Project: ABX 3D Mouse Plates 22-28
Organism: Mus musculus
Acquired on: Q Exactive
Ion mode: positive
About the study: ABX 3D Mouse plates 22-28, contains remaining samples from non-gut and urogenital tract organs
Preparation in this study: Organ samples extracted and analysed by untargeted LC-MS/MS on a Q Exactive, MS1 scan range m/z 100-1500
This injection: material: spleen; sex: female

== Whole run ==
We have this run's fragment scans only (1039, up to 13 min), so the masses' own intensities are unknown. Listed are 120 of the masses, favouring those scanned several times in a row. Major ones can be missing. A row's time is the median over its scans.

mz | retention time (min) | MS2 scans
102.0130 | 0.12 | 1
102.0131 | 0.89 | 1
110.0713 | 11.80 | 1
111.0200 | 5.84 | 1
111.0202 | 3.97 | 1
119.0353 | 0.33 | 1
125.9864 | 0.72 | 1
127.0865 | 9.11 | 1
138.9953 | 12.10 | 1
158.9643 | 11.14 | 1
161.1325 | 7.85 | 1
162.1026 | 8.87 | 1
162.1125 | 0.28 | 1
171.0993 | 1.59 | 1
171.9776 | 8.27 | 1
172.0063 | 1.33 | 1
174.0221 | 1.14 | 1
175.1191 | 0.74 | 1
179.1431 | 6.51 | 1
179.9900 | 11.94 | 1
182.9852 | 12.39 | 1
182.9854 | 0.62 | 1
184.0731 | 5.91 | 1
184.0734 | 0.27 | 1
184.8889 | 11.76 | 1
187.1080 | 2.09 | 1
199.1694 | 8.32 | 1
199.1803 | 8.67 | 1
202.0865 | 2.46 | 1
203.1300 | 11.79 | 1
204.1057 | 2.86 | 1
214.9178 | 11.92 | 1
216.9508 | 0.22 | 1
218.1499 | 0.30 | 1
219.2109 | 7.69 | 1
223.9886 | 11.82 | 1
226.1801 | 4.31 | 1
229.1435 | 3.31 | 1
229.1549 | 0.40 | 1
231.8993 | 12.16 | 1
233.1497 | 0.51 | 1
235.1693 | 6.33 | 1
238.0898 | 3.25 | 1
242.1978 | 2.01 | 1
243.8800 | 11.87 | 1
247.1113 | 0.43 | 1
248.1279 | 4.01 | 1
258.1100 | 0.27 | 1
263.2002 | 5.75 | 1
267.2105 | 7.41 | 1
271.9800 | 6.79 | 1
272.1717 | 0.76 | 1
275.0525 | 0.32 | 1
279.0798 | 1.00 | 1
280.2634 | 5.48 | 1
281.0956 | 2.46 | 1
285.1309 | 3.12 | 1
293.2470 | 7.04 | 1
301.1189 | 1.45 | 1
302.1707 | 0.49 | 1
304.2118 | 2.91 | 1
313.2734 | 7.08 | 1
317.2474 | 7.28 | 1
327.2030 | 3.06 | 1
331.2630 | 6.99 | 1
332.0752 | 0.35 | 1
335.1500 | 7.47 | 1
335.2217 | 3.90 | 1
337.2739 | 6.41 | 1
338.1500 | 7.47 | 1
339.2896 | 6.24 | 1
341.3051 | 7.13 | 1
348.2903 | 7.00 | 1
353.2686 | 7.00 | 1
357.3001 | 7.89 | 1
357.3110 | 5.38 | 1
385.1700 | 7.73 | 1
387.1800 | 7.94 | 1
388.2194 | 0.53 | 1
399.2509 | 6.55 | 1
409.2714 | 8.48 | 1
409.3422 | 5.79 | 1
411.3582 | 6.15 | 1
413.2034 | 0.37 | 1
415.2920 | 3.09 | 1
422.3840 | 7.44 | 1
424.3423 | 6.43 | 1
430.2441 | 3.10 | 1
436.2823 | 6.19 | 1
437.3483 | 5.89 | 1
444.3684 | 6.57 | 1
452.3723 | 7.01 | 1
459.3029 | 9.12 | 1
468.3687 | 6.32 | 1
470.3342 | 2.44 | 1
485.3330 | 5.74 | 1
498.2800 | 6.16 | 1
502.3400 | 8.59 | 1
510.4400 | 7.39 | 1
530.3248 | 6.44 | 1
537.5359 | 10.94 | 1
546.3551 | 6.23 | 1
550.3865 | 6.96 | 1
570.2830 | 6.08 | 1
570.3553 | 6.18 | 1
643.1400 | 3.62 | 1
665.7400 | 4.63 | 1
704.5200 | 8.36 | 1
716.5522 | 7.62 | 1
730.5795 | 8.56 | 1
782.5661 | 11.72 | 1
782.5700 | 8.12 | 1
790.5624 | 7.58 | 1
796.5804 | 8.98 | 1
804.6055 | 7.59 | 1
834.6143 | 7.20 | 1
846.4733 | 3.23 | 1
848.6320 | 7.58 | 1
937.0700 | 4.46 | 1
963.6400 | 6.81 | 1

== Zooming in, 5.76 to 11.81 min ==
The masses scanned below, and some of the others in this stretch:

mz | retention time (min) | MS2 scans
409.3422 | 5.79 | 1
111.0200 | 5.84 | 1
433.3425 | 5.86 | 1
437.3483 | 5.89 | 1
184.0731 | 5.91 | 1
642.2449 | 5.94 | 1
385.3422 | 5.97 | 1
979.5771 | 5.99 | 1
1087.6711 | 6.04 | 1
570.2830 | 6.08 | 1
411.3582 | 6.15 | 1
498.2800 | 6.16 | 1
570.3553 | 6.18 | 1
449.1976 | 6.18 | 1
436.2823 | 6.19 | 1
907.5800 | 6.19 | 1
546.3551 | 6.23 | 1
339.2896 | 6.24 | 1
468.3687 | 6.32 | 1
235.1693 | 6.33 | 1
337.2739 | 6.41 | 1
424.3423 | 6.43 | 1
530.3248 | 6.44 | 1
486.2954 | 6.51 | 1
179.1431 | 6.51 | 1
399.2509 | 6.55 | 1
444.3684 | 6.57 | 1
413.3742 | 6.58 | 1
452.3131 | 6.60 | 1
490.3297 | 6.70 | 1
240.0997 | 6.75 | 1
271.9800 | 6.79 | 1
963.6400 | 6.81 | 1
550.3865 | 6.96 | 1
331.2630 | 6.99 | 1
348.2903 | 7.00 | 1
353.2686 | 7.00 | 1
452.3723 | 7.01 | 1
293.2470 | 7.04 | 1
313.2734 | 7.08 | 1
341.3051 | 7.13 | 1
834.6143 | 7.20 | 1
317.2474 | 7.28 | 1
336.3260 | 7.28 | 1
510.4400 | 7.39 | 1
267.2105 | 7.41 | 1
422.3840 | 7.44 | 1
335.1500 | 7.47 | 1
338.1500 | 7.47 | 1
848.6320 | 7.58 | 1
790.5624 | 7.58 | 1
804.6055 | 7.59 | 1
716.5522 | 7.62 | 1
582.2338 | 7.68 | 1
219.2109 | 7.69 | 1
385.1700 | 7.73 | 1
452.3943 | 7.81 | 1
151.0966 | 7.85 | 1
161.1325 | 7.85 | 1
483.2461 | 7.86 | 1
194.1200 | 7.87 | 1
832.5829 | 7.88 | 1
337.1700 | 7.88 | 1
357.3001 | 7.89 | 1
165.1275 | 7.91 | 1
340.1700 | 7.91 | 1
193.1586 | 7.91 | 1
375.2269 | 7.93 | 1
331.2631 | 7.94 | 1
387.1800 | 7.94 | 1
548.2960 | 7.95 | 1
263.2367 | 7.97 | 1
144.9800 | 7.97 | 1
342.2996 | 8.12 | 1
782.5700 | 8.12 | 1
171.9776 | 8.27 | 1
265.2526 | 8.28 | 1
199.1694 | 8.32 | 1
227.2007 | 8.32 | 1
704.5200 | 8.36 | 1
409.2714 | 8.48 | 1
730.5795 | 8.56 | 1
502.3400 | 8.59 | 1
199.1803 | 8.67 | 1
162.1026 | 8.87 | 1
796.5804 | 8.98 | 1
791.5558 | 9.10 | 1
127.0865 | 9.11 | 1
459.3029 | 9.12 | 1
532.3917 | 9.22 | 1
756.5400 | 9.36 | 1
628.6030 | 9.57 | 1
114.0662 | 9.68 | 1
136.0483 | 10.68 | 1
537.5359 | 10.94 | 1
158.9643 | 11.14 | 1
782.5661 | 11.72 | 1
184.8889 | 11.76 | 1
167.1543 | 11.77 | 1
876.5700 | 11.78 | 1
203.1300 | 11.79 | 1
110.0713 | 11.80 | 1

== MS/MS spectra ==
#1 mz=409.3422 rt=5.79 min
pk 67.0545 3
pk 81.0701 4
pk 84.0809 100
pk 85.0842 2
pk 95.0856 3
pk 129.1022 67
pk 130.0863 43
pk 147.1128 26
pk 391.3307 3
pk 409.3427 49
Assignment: Ion C24H45N2O3+, likely [M+H]+ of C24H44N2O3; structure open. (p = 0.95). Likely class: Carboxylic acids and derivatives.
Annotated peaks: 84.0809: C5H10N+; 129.1022: C6H13N2O+; 130.0863: C6H12NO2+; 147.1128: C6H15N2O2+; 409.3427: precursor

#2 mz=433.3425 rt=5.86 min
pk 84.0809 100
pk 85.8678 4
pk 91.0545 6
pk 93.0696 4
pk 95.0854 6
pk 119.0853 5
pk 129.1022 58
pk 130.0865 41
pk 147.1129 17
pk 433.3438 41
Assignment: [M+H]+ of FA 20:4 amide of lysine, C26H44N2O3; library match, given at the level the spectrum supports. Double-bond position and branching are not determined. Belongs to N-acyl amide.
Annotated peaks: 84.0809: C5H10N+; 91.0545: C7H7+; 93.0696: C7H9+; 95.0854: C7H11+; 119.0853: C9H11+; 129.1022: C6H13N2O+; 130.0865: C6H12NO2+; 147.1129: C6H15N2O2+; 433.3438: precursor

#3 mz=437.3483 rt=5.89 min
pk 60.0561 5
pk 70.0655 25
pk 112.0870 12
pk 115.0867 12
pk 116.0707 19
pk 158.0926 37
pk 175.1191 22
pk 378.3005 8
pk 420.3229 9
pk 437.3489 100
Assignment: Ion C24H45N4O3+, likely [M+H]+ of C24H44N4O3; structure open. (p = 0.99).
Annotated peaks: 70.0655: C4H8N+; 112.0870: C5H10N3+; 115.0867: C5H11N2O+; 116.0707: C5H10NO2+; 158.0926: C6H12N3O2+; 175.1191: C6H15N4O2+; 378.3005: C23H40NO3+ loss of CH5N3; 420.3229: C24H42N3O3+ loss of NH3; 437.3489: precursor

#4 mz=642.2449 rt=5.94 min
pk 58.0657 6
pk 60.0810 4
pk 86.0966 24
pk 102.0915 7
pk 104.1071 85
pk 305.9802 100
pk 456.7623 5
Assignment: Fragments with one fitting formula: 104.1071 C5H14NO+, 102.0915 C5H12NO+, 86.0966 C5H12N+, 58.0657 C3H8N+. Often a marker: 104.1071 (choline), 86.0966 (leucine or isoleucine immonium); isomers are possible.

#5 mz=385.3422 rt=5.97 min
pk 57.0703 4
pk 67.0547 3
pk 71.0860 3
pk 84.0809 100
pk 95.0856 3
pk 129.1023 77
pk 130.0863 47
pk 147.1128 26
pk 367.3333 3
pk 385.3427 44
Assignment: [M+H]+ of Lys-C16:0 (C22H44N2O3); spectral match. CCCCCCCCCCCCCCCC(=O)NC(CCCCN)C(=O)O The isomer CCCCCCCCCCCCCCCC(=O)NCCCCC(N)C(=O)O fits about as well. Compound class: Organic acids and derivatives > Carboxylic acids and derivatives.
Annotated peaks: 57.0703: C4H9+; 67.0547: C5H7+; 71.0860: C5H11+; 84.0809: C5H10N+; 95.0856: C7H11+; 129.1023: C6H13N2O+; 130.0863: C6H12NO2+; 147.1128: C6H15N2O2+; 367.3333: C22H43N2O2+ loss of H2O; 385.3427: precursor

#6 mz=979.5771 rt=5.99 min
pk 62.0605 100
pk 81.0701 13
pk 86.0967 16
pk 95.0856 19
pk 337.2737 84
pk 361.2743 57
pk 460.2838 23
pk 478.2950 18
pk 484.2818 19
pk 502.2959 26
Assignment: Fragments with one fitting formula: 95.0856 C7H11+, 86.0967 C5H12N+, 81.0701 C6H9+, 62.0605 C2H8NO+. Often a marker: 86.0967 (leucine or isoleucine immonium); isomers are possible.

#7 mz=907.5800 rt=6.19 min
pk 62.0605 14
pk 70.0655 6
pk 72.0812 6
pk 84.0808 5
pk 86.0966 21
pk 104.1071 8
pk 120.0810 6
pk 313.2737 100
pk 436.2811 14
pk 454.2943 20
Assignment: Composition C42H89N2O14P2+; not identified further. (p = 0.97). Likely class: Glycerophospholipids.
Annotated peaks: 62.0605: C2H8NO+; 70.0655: C4H8N+; 72.0812: C4H10N+; 84.0808: C5H10N+; 86.0966: C5H12N+; 104.1071: C5H14NO+; 120.0810: C8H10N+; 313.2737: C19H37O3+; 436.2811: C21H43NO6P+

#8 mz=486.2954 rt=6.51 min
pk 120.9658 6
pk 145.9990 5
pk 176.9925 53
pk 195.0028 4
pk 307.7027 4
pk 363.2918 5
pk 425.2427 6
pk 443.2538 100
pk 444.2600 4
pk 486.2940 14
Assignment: Lipid LPE O-18:2 (C23H46NO6P, [M+Na]+); chains and positions are not fixed. (p = 0.90).
Annotated peaks: 176.9925: C3H7NaO5P+; 425.2427: C21H39NaO5P+ loss of C2H7NO; 443.2538: C21H41NaO6P+ loss of C2H5N; 486.2940: precursor

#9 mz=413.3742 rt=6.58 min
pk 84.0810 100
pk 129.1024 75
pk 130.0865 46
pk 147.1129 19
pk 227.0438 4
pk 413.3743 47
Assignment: [M+H]+ of C24H48N2O3: Lys-C18:0, CCCCCCCCCCCCCCCCCC(=O)NC(CCCCN)C(=O)O, or an isomer much like it. (p = 1.00). Likely class: Carboxylic acids and derivatives.
Annotated peaks: 84.0810: C5H10N+; 129.1024: C6H13N2O+; 130.0865: C6H12NO2+; 147.1129: C6H15N2O2+; 413.3743: precursor

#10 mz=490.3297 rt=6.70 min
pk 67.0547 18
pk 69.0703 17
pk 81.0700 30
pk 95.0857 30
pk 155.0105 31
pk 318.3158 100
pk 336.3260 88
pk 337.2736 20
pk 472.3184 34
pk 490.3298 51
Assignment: Ion C25H49NO6P+, likely [M+H]+ of C25H48NO6P; structure open. (p = 0.90). Likely class: Glycerophospholipids.
Structure candidates for C25H48NO6P [M+H]+, most likely first: 6% CCCCCC=CCC=CCC=CCCCCCCCNCCOP(=O)(O)OCC(O)CO (in silico); 94% none of these
Annotated peaks: 67.0547: C5H7+; 69.0703: C5H9+; 81.0700: C6H9+; 95.0857: C7H11+; 155.0105: C3H8O5P+; 318.3158: C22H40N+; 336.3260: C22H42NO+; 337.2736: C21H37O3+; 472.3184: C25H47NO5P+ loss of H2O; 490.3298: precursor

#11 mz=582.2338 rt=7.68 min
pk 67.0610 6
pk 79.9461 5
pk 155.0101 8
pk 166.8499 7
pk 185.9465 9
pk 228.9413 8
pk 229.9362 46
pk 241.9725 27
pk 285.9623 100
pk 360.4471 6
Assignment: Candidate ion formulas, none certain: C26H41NNaO10S+ 0.09.

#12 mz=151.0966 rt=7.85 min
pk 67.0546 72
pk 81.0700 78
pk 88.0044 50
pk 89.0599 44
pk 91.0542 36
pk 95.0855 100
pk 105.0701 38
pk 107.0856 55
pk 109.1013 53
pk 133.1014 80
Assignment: Ion formula probably C6H15O4+. Some main peaks are unassigned, so the spectrum may be mixed.

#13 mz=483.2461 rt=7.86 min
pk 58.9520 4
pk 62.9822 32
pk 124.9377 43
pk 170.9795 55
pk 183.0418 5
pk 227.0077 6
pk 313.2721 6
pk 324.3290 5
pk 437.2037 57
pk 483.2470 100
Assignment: Losses from the precursor: C2H6O to 437.2037. Candidate ion formulas, none certain: C22H45O5P2S+ 0.15.

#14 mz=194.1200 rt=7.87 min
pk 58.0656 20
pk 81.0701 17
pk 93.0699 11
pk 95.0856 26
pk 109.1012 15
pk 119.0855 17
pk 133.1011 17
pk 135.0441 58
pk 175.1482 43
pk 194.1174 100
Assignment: Ion C11H16NO2+, likely [M+H]+ of C11H15NO2; structure open. (p = 0.79).
Annotated peaks: 58.0656: C3H8N+; 81.0701: C6H9+; 93.0699: C7H9+; 95.0856: C7H11+ loss of C4H5NO2; 109.1012: C8H13+ loss of C3H3NO2; 119.0855: C9H11+ loss of C2H5NO2; 133.1011: C10H13+ loss of CH3NO2; 135.0441: C8H7O2+ loss of C3H9N; 194.1174: precursor

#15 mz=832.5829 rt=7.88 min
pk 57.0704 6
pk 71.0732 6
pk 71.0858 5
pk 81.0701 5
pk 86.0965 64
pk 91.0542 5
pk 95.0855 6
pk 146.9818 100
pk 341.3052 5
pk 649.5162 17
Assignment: Ion C46H84NNaO8P+, likely [M+Na]+ of C46H84NO8P; structure open. (p = 0.85). Likely class: Glycerophospholipids.
Annotated peaks: 57.0704: C4H9+; 71.0858: C5H11+; 81.0701: C6H9+; 86.0965: C5H12N+; 91.0542: C7H7+; 95.0855: C7H11+; 146.9818: C2H5NaO4P+; 341.3052: C21H41O3+

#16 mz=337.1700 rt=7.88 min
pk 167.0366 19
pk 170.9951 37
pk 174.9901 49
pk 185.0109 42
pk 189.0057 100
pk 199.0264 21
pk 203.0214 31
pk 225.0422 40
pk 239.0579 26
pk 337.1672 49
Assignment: Probably not a sample metabolite as such: nickel adduct ion, NiC15H35O2S+. (p = 0.66)

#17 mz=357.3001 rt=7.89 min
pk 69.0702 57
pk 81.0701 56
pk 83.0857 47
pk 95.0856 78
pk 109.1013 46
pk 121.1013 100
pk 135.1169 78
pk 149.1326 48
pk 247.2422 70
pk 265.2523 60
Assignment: A weak lead: MG 18:1, C21H40O4, [M+H]+. (p = 0.51).
Annotated peaks: 69.0702: C5H9+; 81.0701: C6H9+; 83.0857: C6H11+; 95.0856: C7H11+; 109.1013: C8H13+; 121.1013: C9H13+; 135.1169: C10H15+; 149.1326: C11H17+; 247.2422: C18H31+; 265.2523: C18H33O+ loss of C3H8O3

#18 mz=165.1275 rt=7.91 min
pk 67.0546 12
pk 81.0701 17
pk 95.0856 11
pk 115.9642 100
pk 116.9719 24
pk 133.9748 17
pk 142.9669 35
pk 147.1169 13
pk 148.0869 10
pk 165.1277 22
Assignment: Ion formula probably C11H17O+. Some main peaks are unassigned, so the spectrum may be mixed.

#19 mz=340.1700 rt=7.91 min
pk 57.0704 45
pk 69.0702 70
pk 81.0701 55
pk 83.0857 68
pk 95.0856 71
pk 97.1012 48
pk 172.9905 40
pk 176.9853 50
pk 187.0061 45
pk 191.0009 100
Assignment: Fragments with one fitting formula: 97.1012 C7H13+, 95.0856 C7H11+, 83.0857 C6H11+, 81.0701 C6H9+, 69.0702 C5H9+, 57.0704 C4H9+.

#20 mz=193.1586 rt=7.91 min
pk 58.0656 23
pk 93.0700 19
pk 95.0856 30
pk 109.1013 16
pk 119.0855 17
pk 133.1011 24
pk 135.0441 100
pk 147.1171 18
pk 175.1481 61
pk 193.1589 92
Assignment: Ion C13H21O+, likely [M+H]+ of C13H20O; structure open. (p = 0.80).
Annotated peaks: 93.0700: C7H9+; 95.0856: C7H11+ loss of C6H10O; 109.1013: C8H13+ loss of C5H8O; 119.0855: C9H11+ loss of C4H10O; 133.1011: C10H13+ loss of C3H8O; 147.1171: C11H15+ loss of C2H6O; 175.1481: C13H19+ loss of H2O; 193.1589: precursor

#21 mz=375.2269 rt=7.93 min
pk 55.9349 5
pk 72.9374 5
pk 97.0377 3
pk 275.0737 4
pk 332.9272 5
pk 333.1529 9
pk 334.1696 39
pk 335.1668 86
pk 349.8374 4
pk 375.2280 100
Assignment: Ion formula probably C21H31N2O4+. This scan alone may not settle the call. Some main peaks are unassigned, so the spectrum may be mixed.

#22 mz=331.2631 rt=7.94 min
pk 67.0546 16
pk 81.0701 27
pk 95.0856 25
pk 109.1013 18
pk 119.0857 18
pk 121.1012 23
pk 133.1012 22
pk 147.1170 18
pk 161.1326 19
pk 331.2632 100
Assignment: A weak lead: FA 22:4;O, C22H36O3, [M+H-H2O]+. (p = 0.84).
Annotated peaks: 67.0546: C5H7+; 81.0701: C6H9+; 95.0856: C7H11+; 109.1013: C8H13+; 119.0857: C9H11+; 121.1012: C9H13+; 133.1012: C10H13+; 147.1170: C11H15+; 161.1326: C12H17+; 331.2632: precursor

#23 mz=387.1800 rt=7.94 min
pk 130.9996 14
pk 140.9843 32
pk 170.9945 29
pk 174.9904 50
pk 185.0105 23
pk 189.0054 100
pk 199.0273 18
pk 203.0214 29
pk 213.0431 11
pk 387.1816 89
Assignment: Likely metal adduct ion. (p = 0.83)

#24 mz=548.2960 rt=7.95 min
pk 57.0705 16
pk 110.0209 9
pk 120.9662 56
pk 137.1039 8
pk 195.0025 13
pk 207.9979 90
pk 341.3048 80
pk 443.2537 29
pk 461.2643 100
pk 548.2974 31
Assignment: A weak lead: LPS 18:0, C24H48NO9P, [M+Na]+. (p = 0.61).
Annotated peaks: 57.0705: C4H9+; 110.0209: C3H5NNaO2+; 195.0025: C3H9NaO6P+; 207.9979: C3H8NNaO6P+; 341.3048: C21H41O3+; 443.2537: C21H41NaO6P+; 461.2643: C21H43NaO7P+ loss of C3H5NO2; 548.2974: precursor

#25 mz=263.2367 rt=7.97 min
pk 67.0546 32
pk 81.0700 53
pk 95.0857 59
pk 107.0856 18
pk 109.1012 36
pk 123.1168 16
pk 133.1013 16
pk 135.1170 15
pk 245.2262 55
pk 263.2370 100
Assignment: Composition C18H31O+; not identified further. (p = 1.00). Likely class: Fatty Acyls.
Annotated peaks: 67.0546: C5H7+; 81.0700: C6H9+; 95.0857: C7H11+; 107.0856: C8H11+; 109.1012: C8H13+; 123.1168: C9H15+; 133.1013: C10H13+; 135.1170: C10H15+; 245.2262: C18H29+ loss of H2O; 263.2370: precursor

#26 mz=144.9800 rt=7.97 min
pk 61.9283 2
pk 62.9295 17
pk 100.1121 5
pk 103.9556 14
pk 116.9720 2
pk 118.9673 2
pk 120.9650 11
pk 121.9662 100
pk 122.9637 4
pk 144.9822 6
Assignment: Likely inorganic or metal-containing ion. (p = 0.80)

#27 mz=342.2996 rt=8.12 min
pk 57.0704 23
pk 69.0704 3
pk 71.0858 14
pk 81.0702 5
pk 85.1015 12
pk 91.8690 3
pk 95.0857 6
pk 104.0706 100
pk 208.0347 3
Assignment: Ion C20H40NO3+, likely [M+H]+ of C20H39NO3; structure open. (p = 0.93). Likely class: Carboxylic acids and derivatives.
Annotated peaks: 57.0704: C4H9+; 71.0858: C5H11+; 81.0702: C6H9+; 85.1015: C6H13+; 95.0857: C7H11+; 104.0706: C4H10NO2+

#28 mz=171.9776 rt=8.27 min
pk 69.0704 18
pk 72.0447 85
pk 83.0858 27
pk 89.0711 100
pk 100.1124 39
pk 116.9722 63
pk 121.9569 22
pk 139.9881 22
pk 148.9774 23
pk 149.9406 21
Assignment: Likely inorganic or metal-containing ion. (p = 0.80)

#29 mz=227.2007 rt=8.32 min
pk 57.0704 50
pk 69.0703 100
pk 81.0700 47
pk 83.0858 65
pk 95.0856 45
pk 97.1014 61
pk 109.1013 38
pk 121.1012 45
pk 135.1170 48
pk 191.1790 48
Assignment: Composition C14H27O2+; not identified further. (p = 1.00).
Annotated peaks: 57.0704: C4H9+; 69.0703: C5H9+; 81.0700: C6H9+; 83.0858: C6H11+; 95.0856: C7H11+; 97.1014: C7H13+; 109.1013: C8H13+; 121.1012: C9H13+; 191.1790: C14H23+ loss of 2 H2O

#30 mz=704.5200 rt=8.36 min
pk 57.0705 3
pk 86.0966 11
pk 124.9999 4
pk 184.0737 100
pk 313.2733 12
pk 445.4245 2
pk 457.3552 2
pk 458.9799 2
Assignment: [M+H]+ of PC 30:1, C38H74NO8P (rule-based lipid annotation).
Annotated peaks: 86.0966: C5H12N+; 124.9999: C2H6O4P+; 184.0737: C5H15NO4P+; 313.2733: C19H37O3+

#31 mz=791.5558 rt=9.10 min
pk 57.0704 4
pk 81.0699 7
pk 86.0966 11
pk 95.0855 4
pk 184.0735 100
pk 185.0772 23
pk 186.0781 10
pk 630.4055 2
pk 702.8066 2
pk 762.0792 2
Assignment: Fragments with one fitting formula: 86.0966 C5H12N+, 81.0699 C6H9+.

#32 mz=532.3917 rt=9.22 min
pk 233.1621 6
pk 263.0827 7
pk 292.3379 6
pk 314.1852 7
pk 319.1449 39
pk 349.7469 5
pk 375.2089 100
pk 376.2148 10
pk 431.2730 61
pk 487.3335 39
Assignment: Composition C32H55NO3P+; not identified further. (p = 0.98). Likely class: Benzene and substituted derivatives.
Annotated peaks: 263.0827: C14H16O3P+; 319.1449: C18H24O3P+; 375.2089: C22H32O3P+; 431.2730: C26H40O3P+; 487.3335: C30H48O3P+ loss of C2H7N

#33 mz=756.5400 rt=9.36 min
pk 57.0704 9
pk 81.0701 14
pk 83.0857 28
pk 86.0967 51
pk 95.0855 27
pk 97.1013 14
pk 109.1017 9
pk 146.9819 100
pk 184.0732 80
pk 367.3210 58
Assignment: Fragments with one fitting formula: 109.1017 C8H13+, 97.1013 C7H13+, 95.0855 C7H11+, 86.0967 C5H12N+, 83.0857 C6H11+, 81.0701 C6H9+, 57.0704 C4H9+.

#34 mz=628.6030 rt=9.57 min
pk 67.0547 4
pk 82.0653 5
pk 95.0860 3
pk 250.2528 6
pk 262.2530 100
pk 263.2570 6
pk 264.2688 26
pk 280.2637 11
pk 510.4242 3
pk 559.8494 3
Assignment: Composition C42H78NO2+; not identified further. (p = 1.00).
Annotated peaks: 82.0653: C5H8N+; 250.2528: C17H32N+; 262.2530: C18H32N+; 264.2688: C18H34N+; 280.2637: C18H34NO+

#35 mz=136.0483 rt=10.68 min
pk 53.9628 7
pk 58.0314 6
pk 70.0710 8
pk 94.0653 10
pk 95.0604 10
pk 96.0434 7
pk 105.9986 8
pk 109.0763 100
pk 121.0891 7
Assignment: Ion formula probably C4H7N3NaO+. Another ion of the same compound would help confirm this.

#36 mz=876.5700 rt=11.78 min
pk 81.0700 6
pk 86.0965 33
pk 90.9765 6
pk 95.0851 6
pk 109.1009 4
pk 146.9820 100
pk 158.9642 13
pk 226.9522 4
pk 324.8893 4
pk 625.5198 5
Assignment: Fragments with one fitting formula: 95.0851 C7H11+, 86.0965 C5H12N+, 81.0700 C6H9+. Often a marker: 86.0965 (leucine or isoleucine immonium); isomers are possible.

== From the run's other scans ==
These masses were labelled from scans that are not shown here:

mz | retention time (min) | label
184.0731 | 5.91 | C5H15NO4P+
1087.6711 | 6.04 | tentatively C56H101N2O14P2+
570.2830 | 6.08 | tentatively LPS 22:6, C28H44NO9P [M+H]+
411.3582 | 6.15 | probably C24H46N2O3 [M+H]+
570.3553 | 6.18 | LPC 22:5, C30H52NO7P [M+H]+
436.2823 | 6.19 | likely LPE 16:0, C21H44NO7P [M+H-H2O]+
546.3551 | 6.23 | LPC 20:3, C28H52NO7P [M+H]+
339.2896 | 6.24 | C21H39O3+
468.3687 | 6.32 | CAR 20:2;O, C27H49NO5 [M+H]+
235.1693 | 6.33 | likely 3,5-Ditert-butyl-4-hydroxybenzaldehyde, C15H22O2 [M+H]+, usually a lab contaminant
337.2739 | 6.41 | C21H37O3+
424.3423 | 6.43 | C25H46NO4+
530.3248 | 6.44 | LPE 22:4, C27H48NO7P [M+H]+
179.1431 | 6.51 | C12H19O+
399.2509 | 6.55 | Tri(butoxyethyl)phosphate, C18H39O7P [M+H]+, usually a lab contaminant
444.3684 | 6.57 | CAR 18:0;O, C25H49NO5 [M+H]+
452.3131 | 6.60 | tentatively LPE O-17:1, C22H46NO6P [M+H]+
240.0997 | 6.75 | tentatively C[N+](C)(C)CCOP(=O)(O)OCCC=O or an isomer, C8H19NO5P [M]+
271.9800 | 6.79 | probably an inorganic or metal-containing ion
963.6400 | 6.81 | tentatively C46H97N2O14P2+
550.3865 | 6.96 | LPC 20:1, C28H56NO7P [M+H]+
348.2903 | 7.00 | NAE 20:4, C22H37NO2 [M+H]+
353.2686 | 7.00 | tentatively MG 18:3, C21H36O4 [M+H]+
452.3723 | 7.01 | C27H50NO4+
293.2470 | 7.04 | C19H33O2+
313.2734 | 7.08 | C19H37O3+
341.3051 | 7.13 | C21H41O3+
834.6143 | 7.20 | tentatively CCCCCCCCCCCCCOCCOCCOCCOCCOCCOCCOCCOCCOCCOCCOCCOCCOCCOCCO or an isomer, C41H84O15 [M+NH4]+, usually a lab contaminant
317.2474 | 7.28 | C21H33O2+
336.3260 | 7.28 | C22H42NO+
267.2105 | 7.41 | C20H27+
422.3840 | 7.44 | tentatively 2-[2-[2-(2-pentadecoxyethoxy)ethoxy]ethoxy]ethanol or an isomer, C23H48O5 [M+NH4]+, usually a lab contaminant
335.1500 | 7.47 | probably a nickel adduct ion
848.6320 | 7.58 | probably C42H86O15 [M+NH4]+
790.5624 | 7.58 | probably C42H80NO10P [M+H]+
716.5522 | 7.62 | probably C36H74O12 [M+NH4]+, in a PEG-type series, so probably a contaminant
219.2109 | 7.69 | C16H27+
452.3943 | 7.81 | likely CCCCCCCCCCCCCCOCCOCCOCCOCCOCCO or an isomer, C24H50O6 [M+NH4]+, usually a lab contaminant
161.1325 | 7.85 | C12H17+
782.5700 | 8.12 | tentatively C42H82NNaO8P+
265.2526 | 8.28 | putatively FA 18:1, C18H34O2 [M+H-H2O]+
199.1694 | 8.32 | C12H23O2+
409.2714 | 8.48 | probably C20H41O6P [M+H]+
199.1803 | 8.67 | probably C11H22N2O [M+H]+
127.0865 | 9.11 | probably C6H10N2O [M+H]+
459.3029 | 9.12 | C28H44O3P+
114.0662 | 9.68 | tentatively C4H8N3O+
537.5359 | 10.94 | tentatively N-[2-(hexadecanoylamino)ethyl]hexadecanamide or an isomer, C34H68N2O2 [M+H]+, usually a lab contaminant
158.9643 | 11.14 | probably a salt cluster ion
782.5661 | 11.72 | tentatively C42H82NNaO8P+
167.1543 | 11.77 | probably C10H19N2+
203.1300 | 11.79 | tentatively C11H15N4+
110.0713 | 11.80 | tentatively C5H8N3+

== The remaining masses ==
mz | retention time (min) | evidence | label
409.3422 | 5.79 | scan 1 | probably C24H44N2O3 [M+H]+
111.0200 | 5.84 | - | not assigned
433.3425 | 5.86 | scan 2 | putatively FA 20:4 amide of lysine, C26H44N2O3 [M+H]+
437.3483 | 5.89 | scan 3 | probably C24H44N4O3 [M+H]+
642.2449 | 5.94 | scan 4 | not assigned
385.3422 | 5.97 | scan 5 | putatively Lys-C16:0 or an isomer, C22H44N2O3 [M+H]+
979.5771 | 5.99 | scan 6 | not assigned
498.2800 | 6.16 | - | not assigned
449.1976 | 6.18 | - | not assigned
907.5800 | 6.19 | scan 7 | C42H89N2O14P2+
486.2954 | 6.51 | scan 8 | LPE O-18:2, C23H46NO6P [M+Na]+
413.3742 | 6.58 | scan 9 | Lys-C18:0 or an isomer, C24H48N2O3 [M+H]+
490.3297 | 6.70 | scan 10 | probably C25H48NO6P [M+H]+
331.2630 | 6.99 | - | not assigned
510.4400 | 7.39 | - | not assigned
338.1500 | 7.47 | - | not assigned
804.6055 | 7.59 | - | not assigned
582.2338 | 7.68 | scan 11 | not assigned
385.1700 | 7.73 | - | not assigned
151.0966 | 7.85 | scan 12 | tentatively C6H15O4+ (the spectrum may be mixed)
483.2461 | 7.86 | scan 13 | not assigned
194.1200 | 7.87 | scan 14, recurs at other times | probably C11H15NO2 [M+H]+ (perhaps background, or a peak's tail)
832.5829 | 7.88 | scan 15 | probably C46H84NO8P [M+Na]+
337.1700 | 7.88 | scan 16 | probably a nickel adduct ion
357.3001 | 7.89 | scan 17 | tentatively MG 18:1, C21H40O4 [M+H]+
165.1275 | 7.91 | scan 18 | tentatively C11H17O+ (the spectrum may be mixed)
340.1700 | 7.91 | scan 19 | not assigned
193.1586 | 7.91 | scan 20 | probably C13H20O [M+H]+
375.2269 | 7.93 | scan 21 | tentatively C21H31N2O4+ (the spectrum may be mixed)
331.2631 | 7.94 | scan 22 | tentatively FA 22:4;O, C22H36O3 [M+H-H2O]+
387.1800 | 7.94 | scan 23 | probably a metal adduct ion
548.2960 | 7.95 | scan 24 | tentatively LPS 18:0, C24H48NO9P [M+Na]+
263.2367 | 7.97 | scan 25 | C18H31O+
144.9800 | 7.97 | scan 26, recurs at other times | probably an inorganic or metal-containing ion (perhaps background, or a peak's tail)
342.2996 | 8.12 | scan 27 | probably C20H39NO3 [M+H]+
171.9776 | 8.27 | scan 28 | probably an inorganic or metal-containing ion
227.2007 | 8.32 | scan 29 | C14H27O2+
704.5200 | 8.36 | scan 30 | PC 30:1, C38H74NO8P [M+H]+
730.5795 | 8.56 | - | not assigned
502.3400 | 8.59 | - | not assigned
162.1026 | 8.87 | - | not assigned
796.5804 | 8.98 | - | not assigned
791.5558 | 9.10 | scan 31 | not assigned
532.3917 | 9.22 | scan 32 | C32H55NO3P+
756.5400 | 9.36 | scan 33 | not assigned
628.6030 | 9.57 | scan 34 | C42H78NO2+
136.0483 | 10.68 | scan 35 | tentatively C4H7N3NaO+
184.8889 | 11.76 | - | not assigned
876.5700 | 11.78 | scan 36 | not assigned